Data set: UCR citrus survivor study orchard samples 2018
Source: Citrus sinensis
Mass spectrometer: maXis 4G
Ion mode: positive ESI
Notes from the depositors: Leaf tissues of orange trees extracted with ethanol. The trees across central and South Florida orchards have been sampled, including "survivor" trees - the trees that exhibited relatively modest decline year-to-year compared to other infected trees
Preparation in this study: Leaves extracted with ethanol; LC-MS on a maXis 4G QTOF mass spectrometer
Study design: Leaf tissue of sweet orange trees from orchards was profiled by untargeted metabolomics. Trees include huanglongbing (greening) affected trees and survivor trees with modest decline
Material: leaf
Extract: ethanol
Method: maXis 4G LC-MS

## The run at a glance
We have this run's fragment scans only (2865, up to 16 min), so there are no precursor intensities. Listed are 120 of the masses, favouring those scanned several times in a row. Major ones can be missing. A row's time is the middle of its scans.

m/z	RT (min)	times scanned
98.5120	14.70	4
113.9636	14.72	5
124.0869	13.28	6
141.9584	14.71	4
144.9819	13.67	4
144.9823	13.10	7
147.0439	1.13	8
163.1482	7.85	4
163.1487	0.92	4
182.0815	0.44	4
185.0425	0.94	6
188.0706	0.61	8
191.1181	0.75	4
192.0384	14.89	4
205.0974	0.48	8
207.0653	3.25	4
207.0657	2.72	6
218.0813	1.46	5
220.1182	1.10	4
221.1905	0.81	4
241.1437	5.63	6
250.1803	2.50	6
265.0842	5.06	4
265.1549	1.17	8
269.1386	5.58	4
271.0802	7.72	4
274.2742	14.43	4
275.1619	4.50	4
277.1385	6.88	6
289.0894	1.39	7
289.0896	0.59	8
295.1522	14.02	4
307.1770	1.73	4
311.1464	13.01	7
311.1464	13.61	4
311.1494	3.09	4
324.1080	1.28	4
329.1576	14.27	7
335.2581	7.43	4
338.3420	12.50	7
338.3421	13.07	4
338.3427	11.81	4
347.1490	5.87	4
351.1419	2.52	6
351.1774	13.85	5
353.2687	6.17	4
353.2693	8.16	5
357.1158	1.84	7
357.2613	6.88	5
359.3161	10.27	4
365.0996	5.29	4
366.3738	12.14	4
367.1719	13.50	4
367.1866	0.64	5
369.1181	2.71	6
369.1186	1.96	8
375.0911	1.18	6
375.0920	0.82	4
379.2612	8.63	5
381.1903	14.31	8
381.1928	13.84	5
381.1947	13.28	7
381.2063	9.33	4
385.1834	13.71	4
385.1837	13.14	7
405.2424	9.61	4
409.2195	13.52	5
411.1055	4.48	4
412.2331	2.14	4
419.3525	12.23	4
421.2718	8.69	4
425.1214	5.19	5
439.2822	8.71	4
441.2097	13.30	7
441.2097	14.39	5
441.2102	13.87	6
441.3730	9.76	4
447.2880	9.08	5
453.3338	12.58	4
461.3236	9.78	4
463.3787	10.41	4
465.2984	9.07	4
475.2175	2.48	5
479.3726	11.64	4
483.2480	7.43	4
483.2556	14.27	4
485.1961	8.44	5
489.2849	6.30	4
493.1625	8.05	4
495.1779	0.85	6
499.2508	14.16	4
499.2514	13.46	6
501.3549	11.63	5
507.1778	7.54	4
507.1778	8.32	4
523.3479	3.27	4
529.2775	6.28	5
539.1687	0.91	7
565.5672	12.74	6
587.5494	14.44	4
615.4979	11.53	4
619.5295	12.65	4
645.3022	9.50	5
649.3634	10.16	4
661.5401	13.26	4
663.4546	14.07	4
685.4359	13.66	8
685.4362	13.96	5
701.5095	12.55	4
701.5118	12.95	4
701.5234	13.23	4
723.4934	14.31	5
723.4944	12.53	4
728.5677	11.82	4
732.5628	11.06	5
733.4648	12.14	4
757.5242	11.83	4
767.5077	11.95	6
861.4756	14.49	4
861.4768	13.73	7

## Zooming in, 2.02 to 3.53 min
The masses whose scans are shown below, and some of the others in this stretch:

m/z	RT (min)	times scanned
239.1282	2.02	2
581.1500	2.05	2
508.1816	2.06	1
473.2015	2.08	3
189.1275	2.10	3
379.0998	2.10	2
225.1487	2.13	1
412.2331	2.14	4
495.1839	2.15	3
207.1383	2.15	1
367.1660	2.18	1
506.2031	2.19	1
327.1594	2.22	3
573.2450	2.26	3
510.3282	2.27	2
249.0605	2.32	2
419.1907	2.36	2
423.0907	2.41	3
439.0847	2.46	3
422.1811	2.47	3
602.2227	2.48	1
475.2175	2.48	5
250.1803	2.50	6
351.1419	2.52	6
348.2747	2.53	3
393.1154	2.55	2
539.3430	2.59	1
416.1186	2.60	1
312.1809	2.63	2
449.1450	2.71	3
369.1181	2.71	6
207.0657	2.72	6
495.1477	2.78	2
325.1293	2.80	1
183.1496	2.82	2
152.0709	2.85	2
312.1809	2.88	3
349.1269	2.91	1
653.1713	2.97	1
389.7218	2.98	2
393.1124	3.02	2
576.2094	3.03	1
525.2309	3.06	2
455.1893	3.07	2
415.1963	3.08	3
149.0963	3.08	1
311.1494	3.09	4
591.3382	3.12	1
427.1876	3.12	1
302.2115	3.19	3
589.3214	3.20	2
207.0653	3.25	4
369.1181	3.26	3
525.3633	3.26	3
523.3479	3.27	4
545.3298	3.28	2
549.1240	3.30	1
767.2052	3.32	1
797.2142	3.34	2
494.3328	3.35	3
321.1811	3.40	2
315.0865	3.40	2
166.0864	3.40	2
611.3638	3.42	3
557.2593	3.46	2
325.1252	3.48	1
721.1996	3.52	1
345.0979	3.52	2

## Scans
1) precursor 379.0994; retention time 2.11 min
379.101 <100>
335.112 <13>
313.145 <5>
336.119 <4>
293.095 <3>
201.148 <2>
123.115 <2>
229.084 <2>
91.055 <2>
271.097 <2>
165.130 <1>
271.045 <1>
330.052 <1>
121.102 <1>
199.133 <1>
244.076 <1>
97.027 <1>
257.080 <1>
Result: Ion formula probably C16H20NaO9+. This scan alone may not settle the call.

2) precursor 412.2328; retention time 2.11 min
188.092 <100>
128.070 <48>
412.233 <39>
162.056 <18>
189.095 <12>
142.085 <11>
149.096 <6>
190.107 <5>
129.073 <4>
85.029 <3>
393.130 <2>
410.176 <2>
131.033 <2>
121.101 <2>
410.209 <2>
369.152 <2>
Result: By mass alone: 149.096 C10H13O+, 128.070 C6H10NO2+. Formula: undetermined. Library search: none.

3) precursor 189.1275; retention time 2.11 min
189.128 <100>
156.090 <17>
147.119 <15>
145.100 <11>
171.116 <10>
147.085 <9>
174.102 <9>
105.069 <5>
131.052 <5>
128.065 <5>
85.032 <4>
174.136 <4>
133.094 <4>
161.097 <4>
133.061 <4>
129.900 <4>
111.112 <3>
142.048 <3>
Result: Ion formula probably C13H17O+.

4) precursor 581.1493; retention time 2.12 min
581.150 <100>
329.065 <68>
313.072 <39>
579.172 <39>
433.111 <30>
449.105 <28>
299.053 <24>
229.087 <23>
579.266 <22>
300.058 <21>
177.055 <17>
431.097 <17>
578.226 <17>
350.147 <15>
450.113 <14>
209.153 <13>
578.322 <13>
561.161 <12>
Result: Ion formula C26H29O15+; adduct and structure open.

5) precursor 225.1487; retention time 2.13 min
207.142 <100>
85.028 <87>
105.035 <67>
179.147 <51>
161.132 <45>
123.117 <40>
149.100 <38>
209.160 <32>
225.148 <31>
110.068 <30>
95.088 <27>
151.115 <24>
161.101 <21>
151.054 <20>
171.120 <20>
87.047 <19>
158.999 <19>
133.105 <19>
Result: Ion formula C13H21O3+; adduct and structure open. Some main peaks are unassigned, so the spectrum may be mixed.

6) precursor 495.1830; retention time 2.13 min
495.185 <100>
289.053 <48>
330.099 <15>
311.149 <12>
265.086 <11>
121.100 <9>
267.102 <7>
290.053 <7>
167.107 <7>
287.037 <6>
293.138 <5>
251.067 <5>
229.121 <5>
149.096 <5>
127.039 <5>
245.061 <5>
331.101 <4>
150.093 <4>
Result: Ion C22H32NaO11+, likely [M+Na]+ of C22H32O11; structure open.
Peak assignments:
- 495.185 C22H32NaO11+ (precursor)
- 311.149 C16H23O6+
- 293.138 C16H21O5+
- 289.053 C9H14NaO9+
- 287.037 C9H12NaO9+
- 267.102 C17H15O3+
- 265.086 C17H13O3+
- 229.121 C13H18NaO2+
- 167.107 C10H15O2+
- 149.096 C10H13O+
- 127.039 C6H7O3+
- 121.100 C9H13+

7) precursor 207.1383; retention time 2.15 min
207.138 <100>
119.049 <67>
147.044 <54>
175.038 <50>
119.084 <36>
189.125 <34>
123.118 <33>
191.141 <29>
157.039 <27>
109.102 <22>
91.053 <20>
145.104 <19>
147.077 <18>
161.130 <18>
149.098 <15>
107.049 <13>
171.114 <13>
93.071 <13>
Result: By mass alone: 107.049 C7H7O+. Formula: undetermined. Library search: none.

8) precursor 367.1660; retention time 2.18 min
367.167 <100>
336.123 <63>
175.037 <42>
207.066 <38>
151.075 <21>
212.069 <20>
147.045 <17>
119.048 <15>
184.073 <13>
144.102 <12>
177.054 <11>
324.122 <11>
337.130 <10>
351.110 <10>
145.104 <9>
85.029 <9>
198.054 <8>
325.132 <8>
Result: Ion C21H23N2O4+, likely [M+H]+ of C21H22N2O4; structure open. This scan alone may not settle the call.
Peak assignments:
- 367.167 C21H23N2O4+ (precursor)
- 337.130 C20H19NO4+•
- 336.123 C20H18NO4+ (CH5N lost)
- 325.132 C19H19NO4+•
- 324.122 C19H18NO4+ (C2H5N lost)
- 177.054 C10H9O3+
- 151.075 C9H11O2+
- 144.102 C7H14NO2+
- 119.048 C8H7O+
Possible structures for C21H22N2O4 [M+H]+ (probability):
- 0.31 COc1cc(C=CC(=O)NCCc2c[nH]c3ccccc23)cc(OC)c1O
- 0.03 COc1cc2c(cc1C(=O)NCCc1c[nH]c3ccccc13)OCCCO2
- 0.66 not listed

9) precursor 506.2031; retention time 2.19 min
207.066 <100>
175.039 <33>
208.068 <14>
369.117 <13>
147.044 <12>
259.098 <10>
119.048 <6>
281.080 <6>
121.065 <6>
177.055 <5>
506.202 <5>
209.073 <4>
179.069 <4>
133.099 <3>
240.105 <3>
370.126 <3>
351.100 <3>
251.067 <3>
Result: Ion formula C25H32NO10+; adduct and structure open.
Peak assignments:
- 506.202 C25H32NO10+ (precursor)
- 369.117 C17H21O9+
- 281.080 C17H13O4+
- 207.066 C11H11O4+
- 177.055 C10H9O3+
- 175.039 C10H7O3+
- 147.044 C9H7O2+
- 121.065 C8H9O+
- 119.048 C8H7O+

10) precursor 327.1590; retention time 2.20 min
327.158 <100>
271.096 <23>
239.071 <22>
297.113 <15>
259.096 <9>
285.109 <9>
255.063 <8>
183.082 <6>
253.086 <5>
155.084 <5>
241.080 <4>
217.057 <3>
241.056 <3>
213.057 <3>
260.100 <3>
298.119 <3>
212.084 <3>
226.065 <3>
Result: Ion C20H23O4+, likely [M+H]+ of C20H22O4; structure open. This scan alone may not settle the call.
Peak assignments:
- 297.113 C18H17O4+ (C2H6 lost)
- 271.096 C16H15O4+ (C4H8 lost)
- 259.096 C15H15O4+ (C5H8 lost)
- 253.086 C16H13O3+ (C4H10O lost)
- 239.071 C15H11O3+ (C5H12O lost)
- 212.084 C14H12O2+•
Possible structures for C20H22O4 [M+H]+ (probability):
- 0.42 Dentatin, C=CC(C)(C)c1c2c(c(OC)c3ccc(=O)oc13)C=CC(C)(C)O2
- 0.07 C=CC(C)(C)c1c(OC)c2c(c3ccc(=O)oc13)OC(C)(C)C=C2
- 0.05 Dehydrodieugenol, C=CCc1cc(OC)c(O)c(-c2cc(CC=C)cc(OC)c2O)c1
- 0.46 not listed

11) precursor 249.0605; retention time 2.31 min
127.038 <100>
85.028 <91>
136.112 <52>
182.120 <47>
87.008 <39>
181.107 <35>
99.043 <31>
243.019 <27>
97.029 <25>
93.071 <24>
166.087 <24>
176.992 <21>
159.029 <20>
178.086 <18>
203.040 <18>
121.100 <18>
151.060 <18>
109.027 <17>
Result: Ion formula C9H13O8+; adduct and structure open.
Peak assignments:
- 159.029 C6H7O5+ (C3H6O3 lost)
- 151.060 C5H11O5+ (C4H2O3 lost)
- 127.038 C6H7O3+
- 99.043 C5H7O2+
- 97.029 C5H5O2+
- 93.071 C7H9+
- 87.008 C3H3O3+
- 85.028 C4H5O2+

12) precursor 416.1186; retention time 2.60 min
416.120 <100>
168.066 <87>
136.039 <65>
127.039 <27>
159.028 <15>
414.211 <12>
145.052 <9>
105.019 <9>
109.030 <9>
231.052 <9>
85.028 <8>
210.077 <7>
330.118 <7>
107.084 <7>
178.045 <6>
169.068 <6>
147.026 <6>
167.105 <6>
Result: Ion C17H22NO11+, likely [M+H]+ of C17H21NO11; structure open.
Peak assignments:
- 416.120 C17H22NO11+ (precursor)
- 330.118 C14H20NO8+ (C3H2O3 lost)
- 231.052 C12H9NO4+•
- 168.066 C8H10NO3+
- 159.028 C6H7O5+
- 145.052 C9H7NO+•
- 136.039 C7H6NO2+
- 127.039 C6H7O3+
- 105.019 C3H5O4+
- 85.028 C4H5O2+

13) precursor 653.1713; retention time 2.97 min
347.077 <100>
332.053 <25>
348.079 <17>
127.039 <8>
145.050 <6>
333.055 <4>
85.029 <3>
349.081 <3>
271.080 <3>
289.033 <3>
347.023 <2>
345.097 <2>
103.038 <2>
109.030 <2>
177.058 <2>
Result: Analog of Spinacetin 3-gentiobioside (COc1cc(-c2oc3cc(O)c(OC)c(O)c3c(=O)c2OC2OC(COC3OC(CO)C(O)C(O)C3O)C(O)C(O)C2O)ccc1O); mass difference -18.0106, -H2O. That gives C29H33O17+. Most simply water lost: an anhydro form, or an in-source dehydration ion of the same compound, position undetermined. The formula is firmer than the structure.
Peak assignments:
- 347.077 C17H15O8+
- 332.053 C16H12O8+•
- 289.033 C14H9O7+
- 145.050 C6H9O4+
- 127.039 C6H7O3+
- 85.029 C4H5O2+

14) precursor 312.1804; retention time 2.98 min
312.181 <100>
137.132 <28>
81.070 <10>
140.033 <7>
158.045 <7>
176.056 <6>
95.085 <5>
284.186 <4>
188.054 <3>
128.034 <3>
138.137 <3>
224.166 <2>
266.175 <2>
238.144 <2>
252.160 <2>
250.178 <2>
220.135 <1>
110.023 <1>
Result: Ion formula C16H26NO5+; adduct and structure open.
Peak assignments:
- 312.181 C16H26NO5+ (precursor)
- 284.186 C15H26NO4+ (CO lost)
- 266.175 C15H24NO3+ (CH2O2 lost)
- 252.160 C14H22NO3+ (C2H4O2 lost)
- 238.144 C13H20NO3+ (C3H6O2 lost)
- 176.056 C6H10NO5+
- 158.045 C6H8NO4+
- 140.033 C6H6NO3+
- 137.132 C10H17+
- 128.034 C5H6NO3+
- 110.023 C5H4NO2+
- 95.085 C7H11+
- 81.070 C6H9+

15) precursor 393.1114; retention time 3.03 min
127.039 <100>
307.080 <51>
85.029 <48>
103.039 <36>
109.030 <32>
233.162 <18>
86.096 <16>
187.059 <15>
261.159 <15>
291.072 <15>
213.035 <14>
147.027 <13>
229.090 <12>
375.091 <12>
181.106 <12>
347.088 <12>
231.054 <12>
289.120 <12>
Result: By mass alone: 127.039 C6H7O3+, 103.039 C4H7O3+, 86.096 C5H12N+. Often a marker: 86.096 (leucine or isoleucine immonium); isomers are possible. Formula: undetermined. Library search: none.

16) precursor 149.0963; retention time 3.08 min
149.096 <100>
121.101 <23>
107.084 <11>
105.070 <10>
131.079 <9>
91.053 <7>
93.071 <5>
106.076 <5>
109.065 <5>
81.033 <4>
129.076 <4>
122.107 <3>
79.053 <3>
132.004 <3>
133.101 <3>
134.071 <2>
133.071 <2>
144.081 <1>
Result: Ion formula C10H13O+; adduct and structure open.
Peak assignments:
- 149.096 C10H13O+ (precursor)
- 121.101 C9H13+ (CO lost)
- 109.065 C7H9O+ (C3H4 lost)
- 105.070 C8H9+ (C2H4O lost)
- 93.071 C7H9+ (C3H4O lost)
- 91.053 C7H7+ (C3H6O lost)
- 81.033 C5H5O+ (C5H8 lost)
Possible structures for C10H12O [M+H]+ (probability):
- 0.05 1,3-dimethyl-4,5-dihydro-1H-pentalen-2-one, CC1=C2CCC=C2C(C)C1=O
- 0.05 8-methyltetracyclo[4.3.0.01,3.06,8]nonan-9-one, CC12CC13CCC1CC13C2=O
- 0.05 2-methyl-4,5,6,7-tetrahydroinden-1-one, CC1=CC2=C(CCCC2)C1=O
- 0.85 not listed

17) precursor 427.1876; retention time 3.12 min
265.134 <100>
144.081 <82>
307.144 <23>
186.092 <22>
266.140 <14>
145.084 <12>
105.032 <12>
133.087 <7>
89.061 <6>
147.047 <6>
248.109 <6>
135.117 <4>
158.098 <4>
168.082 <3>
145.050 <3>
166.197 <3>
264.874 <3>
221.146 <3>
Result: Ion C23H27N2O6+, likely [M+H]+ of C23H26N2O6; structure open.
Peak assignments:
- 307.144 C19H19N2O2+
- 265.134 C17H17N2O+
- 186.092 C12H12NO+
- 144.081 C10H10N+
- 135.117 C10H15+
Possible structures for C23H26N2O6 [M+H]+ (probability):
- 0.23 O=C(NCCc1cn(C2OC(CO)C(O)C(O)C2O)c2ccccc12)c1ccccc1 (in silico)
- 0.77 not listed

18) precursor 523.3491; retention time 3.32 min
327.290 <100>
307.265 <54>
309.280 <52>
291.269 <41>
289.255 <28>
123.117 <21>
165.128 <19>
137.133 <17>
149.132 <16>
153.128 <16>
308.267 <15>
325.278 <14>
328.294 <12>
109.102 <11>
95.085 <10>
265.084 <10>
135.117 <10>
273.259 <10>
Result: By mass alone: 149.132 C11H17+, 137.133 C10H17+, 135.117 C10H15+, 123.117 C9H15+, 109.102 C8H13+, 95.085 C7H11+. Formula: undetermined. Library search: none.

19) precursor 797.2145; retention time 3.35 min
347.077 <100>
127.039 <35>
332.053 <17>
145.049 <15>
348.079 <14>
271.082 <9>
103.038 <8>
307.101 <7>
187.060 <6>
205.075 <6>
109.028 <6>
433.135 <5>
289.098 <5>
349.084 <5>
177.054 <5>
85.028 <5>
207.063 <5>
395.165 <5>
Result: Ion C35H41O21+, likely [M+H]+ of C35H40O21; structure open.
Peak assignments:
- 433.135 C18H25O12+
- 395.165 C27H23O3+
- 347.077 C17H15O8+
- 332.053 C16H12O8+•
- 187.060 C8H11O5+
- 177.054 C10H9O3+
- 145.049 C6H9O4+
- 127.039 C6H7O3+
- 109.028 C6H5O2+
- 103.038 C4H7O3+
- 85.028 C4H5O2+

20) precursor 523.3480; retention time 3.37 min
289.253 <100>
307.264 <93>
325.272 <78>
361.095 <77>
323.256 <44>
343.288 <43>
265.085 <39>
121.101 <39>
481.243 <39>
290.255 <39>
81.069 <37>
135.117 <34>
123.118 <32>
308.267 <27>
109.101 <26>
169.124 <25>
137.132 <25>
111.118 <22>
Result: By mass alone: 137.132 C10H17+, 135.117 C10H15+, 121.101 C9H13+, 109.101 C8H13+. Formula: undetermined. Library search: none.

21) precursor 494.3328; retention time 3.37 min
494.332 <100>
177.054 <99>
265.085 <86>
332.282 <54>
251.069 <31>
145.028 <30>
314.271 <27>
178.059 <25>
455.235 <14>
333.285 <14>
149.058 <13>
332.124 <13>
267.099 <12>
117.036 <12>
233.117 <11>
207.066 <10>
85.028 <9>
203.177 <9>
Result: Formula: undetermined. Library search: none.

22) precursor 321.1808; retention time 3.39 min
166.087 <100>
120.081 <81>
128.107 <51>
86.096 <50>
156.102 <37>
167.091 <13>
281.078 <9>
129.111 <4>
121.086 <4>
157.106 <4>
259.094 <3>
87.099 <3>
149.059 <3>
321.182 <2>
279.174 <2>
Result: Ion C17H25N2O4+, likely [M+H]+ of C17H24N2O4; structure open. Likely class: Carboxylic acids and derivatives.
Peak assignments:
- 321.182 C17H25N2O4+ (precursor)
- 166.087 C9H12NO2+
- 156.102 C8H14NO2+
- 128.107 C7H14NO+
- 120.081 C8H10N+
- 86.096 C5H12N+
Possible structures for C17H24N2O4 [M+H]+ (probability):
- 0.20 CC(=O)NC(CC(C)C)C(=O)NC(Cc1ccccc1)C(=O)O
- 0.16 CCC(C)C(NC(C)=O)C(=O)NC(Cc1ccccc1)C(=O)O (in silico)
- 0.64 not listed

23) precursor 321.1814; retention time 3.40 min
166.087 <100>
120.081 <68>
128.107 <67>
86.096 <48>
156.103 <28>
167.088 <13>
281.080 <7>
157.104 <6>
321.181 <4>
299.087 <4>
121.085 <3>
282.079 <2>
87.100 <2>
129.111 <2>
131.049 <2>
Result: Ion C17H25N2O4+, likely [M+H]+ of C17H24N2O4; structure open. This scan alone may not settle the call.
Peak assignments:
- 321.181 C17H25N2O4+ (precursor)
- 166.087 C9H12NO2+
- 156.103 C8H14NO2+
- 128.107 C7H14NO+
- 120.081 C8H10N+
- 86.096 C5H12N+
Possible structures for C17H24N2O4 [M+H]+ (probability):
- 0.15 CC(=O)NC(CC(C)C)C(=O)NC(Cc1ccccc1)C(=O)O
- 0.85 not listed

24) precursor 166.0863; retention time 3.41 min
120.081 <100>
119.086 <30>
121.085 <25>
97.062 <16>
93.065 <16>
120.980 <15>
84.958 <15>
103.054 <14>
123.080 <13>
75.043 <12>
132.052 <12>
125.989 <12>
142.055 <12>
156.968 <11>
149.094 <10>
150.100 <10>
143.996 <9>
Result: Ion C9H12NO2+, likely [M+H]+ of C9H11NO2; structure open.

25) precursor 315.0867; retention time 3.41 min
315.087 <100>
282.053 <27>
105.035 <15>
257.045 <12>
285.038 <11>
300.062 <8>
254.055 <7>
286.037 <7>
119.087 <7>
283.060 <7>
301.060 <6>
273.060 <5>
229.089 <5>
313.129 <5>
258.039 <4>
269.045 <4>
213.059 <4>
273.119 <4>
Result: Ion C17H15O6+, likely [M+H]+ of C17H14O6; structure open.

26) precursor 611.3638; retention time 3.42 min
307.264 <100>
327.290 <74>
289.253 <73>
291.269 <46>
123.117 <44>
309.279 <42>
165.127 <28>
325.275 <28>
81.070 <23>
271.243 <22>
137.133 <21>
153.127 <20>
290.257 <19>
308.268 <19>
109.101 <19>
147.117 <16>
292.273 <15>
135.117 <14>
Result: By mass alone: 153.127 C10H17O+, 147.117 C11H15+, 137.133 C10H17+, 135.117 C10H15+, 123.117 C9H15+, 109.101 C8H13+, 81.070 C6H9+. Formula: undetermined. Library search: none.

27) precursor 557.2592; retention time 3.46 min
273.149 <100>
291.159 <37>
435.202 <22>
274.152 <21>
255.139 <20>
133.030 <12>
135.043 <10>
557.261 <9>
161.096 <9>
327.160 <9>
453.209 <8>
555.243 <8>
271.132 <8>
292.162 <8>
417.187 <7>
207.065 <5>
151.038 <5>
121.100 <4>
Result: Ion C27H41O12+, likely [M+H]+ of C27H40O12; structure open.
Peak assignments:
- 557.261 C27H41O12+ (precursor)
- 435.202 C23H31O8+
- 291.159 C17H23O4+
- 273.149 C17H21O3+
- 255.139 C17H19O2+
- 207.065 C11H11O4+
- 161.096 C11H13O+
- 151.038 C8H7O3+
- 135.043 C8H7O2+

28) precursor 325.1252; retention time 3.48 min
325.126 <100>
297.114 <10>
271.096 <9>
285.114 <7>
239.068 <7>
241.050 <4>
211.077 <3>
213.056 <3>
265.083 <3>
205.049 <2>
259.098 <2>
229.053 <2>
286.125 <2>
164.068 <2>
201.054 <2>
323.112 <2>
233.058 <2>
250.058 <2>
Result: Formula: undetermined. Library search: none.

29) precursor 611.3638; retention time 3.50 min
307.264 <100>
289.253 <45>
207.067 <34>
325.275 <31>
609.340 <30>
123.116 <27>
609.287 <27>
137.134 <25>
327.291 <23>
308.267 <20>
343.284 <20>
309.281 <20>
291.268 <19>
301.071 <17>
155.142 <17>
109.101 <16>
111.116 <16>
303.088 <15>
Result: By mass alone: 123.116 C9H15+, 109.101 C8H13+. Formula: undetermined. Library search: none.

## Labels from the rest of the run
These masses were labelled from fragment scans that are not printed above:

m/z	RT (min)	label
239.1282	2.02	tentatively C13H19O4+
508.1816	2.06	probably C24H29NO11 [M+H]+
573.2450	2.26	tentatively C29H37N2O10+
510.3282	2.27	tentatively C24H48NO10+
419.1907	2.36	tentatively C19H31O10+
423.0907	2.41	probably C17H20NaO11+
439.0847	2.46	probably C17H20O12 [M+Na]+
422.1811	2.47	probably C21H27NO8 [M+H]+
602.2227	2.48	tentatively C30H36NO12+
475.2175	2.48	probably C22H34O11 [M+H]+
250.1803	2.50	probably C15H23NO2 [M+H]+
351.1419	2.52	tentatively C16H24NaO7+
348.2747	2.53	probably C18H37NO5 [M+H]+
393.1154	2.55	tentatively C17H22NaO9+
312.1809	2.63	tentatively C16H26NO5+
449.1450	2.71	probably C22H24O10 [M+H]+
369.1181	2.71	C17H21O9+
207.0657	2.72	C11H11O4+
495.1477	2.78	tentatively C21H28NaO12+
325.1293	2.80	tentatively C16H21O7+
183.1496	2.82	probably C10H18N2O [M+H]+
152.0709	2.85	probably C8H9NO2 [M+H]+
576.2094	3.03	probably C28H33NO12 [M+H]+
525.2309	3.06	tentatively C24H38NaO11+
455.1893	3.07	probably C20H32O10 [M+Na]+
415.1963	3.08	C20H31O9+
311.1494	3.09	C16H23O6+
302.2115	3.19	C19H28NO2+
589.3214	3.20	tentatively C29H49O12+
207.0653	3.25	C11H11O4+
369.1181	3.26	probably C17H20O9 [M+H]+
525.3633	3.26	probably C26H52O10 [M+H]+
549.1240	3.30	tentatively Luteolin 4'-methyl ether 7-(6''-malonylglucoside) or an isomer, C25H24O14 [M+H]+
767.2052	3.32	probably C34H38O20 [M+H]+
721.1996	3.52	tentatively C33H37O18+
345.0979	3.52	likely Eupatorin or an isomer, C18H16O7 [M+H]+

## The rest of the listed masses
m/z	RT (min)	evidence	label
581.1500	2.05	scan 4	probably C26H29O15+
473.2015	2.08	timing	probably [M+H]+ of the molecule that gives 495.1839 (C22H32O11)
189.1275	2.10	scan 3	tentatively C13H17O+
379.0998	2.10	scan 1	tentatively C16H20NaO9+
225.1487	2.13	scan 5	probably C13H21O3+ (the spectrum may be mixed)
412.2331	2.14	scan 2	no label
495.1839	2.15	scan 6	probably C22H32O11 [M+Na]+
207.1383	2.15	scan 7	no label
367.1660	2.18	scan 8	probably C21H22N2O4 [M+H]+
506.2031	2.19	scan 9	C25H32NO10+
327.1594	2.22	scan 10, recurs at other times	probably C20H22O4 [M+H]+ (perhaps background, or a peak's tail)
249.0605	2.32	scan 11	C9H13O8+
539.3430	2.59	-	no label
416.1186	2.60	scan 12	probably C17H21NO11 [M+H]+
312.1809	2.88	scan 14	C16H26NO5+
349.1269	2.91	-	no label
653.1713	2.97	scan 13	C29H33O17+
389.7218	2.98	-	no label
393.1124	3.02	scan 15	no label
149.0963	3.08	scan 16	C10H13O+
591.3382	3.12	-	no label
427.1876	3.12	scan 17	probably C23H26N2O6 [M+H]+
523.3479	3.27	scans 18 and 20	no label
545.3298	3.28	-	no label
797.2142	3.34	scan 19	probably C35H40O21 [M+H]+
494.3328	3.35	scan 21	no label
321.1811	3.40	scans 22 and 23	probably C17H24N2O4 [M+H]+
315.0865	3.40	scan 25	probably C17H14O6 [M+H]+
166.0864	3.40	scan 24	probably C9H11NO2 [M+H]+
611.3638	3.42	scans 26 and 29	no label
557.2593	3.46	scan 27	probably C27H40O12 [M+H]+
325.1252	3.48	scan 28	no label

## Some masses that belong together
- At 2.15 min, 2 masses probably come from one molecule, C22H32O11: 495.1839 [M+Na]+ and 473.2015 [M+H]+.